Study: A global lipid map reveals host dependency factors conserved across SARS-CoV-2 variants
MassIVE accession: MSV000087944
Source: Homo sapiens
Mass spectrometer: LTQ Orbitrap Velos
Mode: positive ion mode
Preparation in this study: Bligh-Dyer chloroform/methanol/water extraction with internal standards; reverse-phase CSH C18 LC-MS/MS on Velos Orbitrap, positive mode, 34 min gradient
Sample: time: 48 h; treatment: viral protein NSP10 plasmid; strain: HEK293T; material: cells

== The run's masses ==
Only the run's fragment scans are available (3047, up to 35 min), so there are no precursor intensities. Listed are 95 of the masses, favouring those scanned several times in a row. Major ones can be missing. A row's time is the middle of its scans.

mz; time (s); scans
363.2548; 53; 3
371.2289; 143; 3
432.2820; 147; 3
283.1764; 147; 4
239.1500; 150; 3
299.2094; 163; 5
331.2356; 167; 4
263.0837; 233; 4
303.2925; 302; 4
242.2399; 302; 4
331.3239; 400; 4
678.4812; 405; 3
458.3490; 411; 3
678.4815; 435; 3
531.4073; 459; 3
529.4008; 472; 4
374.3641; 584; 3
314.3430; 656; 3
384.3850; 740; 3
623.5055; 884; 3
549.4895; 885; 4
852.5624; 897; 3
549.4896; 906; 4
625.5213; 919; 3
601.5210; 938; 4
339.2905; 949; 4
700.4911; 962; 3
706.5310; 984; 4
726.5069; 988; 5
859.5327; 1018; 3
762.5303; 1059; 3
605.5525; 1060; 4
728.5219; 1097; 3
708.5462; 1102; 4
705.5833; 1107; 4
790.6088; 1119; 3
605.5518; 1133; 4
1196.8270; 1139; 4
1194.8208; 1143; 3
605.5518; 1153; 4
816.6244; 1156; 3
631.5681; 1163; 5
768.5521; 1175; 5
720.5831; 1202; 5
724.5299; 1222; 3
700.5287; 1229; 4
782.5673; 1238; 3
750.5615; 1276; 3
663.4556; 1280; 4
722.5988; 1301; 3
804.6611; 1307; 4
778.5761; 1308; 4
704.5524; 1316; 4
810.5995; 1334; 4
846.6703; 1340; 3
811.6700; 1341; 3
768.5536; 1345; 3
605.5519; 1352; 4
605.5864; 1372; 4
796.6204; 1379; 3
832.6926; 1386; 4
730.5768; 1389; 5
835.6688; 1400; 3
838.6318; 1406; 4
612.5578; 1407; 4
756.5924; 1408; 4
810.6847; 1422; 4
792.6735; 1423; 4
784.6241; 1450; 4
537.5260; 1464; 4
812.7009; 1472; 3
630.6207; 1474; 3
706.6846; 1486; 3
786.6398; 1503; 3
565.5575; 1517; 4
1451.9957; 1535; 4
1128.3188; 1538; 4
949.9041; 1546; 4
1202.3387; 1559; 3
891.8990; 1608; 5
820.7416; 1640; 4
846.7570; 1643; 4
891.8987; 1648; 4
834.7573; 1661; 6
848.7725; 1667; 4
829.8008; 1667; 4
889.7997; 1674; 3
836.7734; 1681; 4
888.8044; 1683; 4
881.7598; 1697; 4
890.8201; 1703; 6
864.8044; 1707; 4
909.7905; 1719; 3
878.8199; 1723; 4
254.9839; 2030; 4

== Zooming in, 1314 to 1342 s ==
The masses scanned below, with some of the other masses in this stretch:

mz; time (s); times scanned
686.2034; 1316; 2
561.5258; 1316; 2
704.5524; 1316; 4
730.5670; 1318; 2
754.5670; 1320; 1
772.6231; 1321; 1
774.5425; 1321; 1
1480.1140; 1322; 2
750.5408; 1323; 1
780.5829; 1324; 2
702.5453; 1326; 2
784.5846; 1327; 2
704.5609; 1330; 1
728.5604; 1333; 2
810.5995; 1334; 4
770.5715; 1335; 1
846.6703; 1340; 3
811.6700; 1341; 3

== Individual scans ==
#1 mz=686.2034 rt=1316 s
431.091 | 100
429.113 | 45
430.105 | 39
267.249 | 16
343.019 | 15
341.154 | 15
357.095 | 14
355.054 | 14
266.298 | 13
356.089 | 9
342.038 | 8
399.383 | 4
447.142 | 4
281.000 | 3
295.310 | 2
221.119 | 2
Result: Likely siloxane background ion. This scan alone may not settle the call. (p = 0.93)

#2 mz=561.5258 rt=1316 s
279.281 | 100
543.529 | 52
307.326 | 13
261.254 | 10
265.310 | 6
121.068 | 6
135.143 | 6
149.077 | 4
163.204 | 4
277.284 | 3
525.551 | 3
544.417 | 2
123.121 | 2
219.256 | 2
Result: Ion formula probably C37H69O3+. This scan alone may not settle the call. Much of the strong signal is not assigned to this ion.

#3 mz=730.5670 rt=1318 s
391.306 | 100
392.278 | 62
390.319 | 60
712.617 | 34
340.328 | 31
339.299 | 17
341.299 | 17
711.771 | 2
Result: Ion formula probably C41H79NO7P+. What was isolated is the M+2 isotope of that ion.

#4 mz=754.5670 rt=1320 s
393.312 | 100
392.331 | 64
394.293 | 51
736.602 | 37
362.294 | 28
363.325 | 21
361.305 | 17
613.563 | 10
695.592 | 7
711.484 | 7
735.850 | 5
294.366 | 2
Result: Ion formula probably C43H79NO7P+. What was isolated is the M+2 isotope of that ion.

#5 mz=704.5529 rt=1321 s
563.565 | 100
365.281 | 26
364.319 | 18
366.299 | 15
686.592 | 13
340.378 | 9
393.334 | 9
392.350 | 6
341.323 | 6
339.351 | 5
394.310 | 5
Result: Ion formula probably C39H77NO7P+. What was isolated is the M+2 isotope of that ion. (p = 0.51)

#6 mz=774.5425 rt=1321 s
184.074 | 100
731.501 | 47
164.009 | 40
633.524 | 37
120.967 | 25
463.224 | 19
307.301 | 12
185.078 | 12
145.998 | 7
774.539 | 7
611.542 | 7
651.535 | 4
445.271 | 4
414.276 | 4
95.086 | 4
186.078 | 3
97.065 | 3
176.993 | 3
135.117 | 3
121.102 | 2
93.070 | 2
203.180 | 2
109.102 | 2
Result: Ion formula probably C43H78NNaO7P+. The call may need more than this one scan. (p = 0.51).
Peak assignments: 774.539 = precursor; 731.501 = C41H73NaO7P+; 463.224 = C23H37NaO6P+; 445.271 = C21H43NaO6P+; 307.301 = C21H39O+; 164.009 = C2H8NNaO4P+; 145.998 = C2H6NNaO3P+

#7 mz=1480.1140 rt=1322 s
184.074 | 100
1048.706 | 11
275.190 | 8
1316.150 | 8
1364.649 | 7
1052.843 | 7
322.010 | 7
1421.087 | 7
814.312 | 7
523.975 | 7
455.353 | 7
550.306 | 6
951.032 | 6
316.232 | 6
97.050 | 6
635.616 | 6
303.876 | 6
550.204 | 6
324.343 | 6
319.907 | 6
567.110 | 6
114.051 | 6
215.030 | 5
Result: Ion formula probably C84H157N2O14P2+.
Peak assignments: 1048.706 = C58H102N2O10P2+•; 322.010 = C6H14NO10P2+; 184.074 = C5H15NO4P+

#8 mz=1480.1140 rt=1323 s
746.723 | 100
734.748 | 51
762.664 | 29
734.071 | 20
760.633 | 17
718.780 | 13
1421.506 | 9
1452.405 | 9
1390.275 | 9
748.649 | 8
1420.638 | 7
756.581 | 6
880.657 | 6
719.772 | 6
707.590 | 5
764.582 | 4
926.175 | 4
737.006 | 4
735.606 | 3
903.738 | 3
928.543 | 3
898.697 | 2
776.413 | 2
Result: Ion formula probably C84H157N2O14P2+. Another ion of the same compound would help confirm this. Much of the strong signal is not assigned to this ion.

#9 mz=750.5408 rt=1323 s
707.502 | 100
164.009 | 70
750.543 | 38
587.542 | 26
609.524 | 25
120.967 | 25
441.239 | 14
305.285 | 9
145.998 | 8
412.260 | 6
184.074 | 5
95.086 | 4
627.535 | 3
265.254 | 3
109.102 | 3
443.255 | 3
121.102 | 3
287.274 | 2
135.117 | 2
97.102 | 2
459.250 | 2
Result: A weak lead: PE O-36:3, C41H78NO7P, [M+Na]+. Another ion of the same compound would help confirm this. (p = 0.58).
Peak assignments: 750.543 = precursor; 707.502 = C39H73NaO7P+; 609.524 = C39H70NaO3+; 587.542 = C39H71O3+; 441.239 = C21H39NaO6P+; 412.260 = C20H40NNaO4P+; 305.285 = C21H37O+; 164.009 = C2H8NNaO4P+; 145.998 = C2H6NNaO3P+

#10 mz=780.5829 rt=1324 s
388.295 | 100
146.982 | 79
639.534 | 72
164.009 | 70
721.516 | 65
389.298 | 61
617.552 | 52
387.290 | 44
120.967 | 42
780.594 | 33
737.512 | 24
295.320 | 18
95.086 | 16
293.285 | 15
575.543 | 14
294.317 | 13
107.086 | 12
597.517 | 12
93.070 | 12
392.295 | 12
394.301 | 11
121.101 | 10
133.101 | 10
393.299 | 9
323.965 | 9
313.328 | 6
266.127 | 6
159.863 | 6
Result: Small ions: 133.101 C10H13+, 121.101 C9H13+, 107.086 C8H11+, 95.086 C7H11+, 93.070 C7H9+. No formula scored well. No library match.

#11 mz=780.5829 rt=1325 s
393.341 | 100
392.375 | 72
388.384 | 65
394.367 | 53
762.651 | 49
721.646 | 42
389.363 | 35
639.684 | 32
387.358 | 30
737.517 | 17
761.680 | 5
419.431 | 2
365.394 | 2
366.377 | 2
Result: Ion formula probably C45H81NO7P+. What was isolated is the M+2 isotope of that ion.

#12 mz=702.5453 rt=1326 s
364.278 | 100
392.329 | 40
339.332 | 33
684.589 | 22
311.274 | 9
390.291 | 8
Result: Ion formula C39H77NO7P+; adduct and structure open. This scan alone may not settle the call. (p = 0.93).
Peak assignments: 392.329 = C21H47NO3P+; 311.274 = C23H35+

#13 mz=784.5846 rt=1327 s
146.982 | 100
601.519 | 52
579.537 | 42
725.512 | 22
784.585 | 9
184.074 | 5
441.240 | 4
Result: Ion formula probably C42H84NNaO8P+. (p = 0.63). Likely class: Glycerophospholipids.
Peak assignments: 784.585 = precursor; 725.512 = C39H75NaO8P+; 579.537 = C37H71O4+; 441.240 = C21H39NaO6P+; 146.982 = C2H5NaO4P+

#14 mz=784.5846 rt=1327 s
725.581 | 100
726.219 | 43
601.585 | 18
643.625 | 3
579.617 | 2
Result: Ion formula probably C42H84NNaO8P+.

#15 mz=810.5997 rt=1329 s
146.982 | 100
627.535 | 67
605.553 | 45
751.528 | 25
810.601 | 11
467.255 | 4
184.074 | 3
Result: Ion formula C44H86NNaO8P+; adduct and structure open. This scan alone may not settle the call. (p = 0.92).
Peak assignments: 810.601 = precursor; 751.528 = C41H77NaO8P+; 605.553 = C39H73O4+; 146.982 = C2H5NaO4P+

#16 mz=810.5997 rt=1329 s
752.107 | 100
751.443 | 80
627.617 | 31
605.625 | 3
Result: Ion formula C44H86NNaO8P+; adduct and structure open. This scan alone may not settle the call. Much of the strong signal is not assigned to this ion.

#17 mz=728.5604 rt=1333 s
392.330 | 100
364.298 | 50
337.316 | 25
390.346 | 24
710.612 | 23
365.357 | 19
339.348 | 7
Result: Ion formula probably C41H79NO7P+. This scan alone may not settle the call. (p = 0.80).
Peak assignments: 392.330 = C21H47NO3P+; 364.298 = C19H43NO3P+

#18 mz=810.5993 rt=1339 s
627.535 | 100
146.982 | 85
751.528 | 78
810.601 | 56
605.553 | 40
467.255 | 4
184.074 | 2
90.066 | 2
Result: Ion formula probably C44H86NNaO8P+. This scan alone may not settle the call. (p = 0.82).
Peak assignments: 810.601 = precursor; 751.528 = C41H77NaO8P+; 605.553 = C39H73O4+; 146.982 = C2H5NaO4P+

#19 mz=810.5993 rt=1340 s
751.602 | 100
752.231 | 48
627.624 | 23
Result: A weak lead: PC 36:1, C44H86NO8P, [M+Na]+. This scan alone may not settle the call. (p = 0.70).
Peak assignments: 751.602 = C43H85NaO6P+

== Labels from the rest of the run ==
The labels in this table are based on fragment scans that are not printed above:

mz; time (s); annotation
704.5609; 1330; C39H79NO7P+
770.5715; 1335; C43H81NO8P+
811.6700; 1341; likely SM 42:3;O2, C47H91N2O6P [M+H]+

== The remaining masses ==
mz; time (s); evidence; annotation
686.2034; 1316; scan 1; probably a siloxane background ion
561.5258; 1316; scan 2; tentatively C37H69O3+ (the spectrum may be mixed)
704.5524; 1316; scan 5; perhaps an isotope peak of C39H77NO7P+
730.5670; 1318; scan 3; perhaps an isotope peak of C41H79NO7P+
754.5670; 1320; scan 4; perhaps an isotope peak of C43H79NO7P+
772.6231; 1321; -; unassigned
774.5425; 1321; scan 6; tentatively C43H78NNaO7P+
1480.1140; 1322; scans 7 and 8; tentatively C84H157N2O14P2+
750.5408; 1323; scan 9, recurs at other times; tentatively PE O-36:3, C41H78NO7P [M+Na]+ (perhaps background, or a peak's tail)
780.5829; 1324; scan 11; perhaps an isotope peak of C45H81NO7P+
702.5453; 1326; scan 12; probably C39H77NO7P+
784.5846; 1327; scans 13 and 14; tentatively C42H84NNaO8P+
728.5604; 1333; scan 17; tentatively C41H79NO7P+
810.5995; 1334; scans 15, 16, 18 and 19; tentatively PC 36:1, C44H86NO8P [M+Na]+
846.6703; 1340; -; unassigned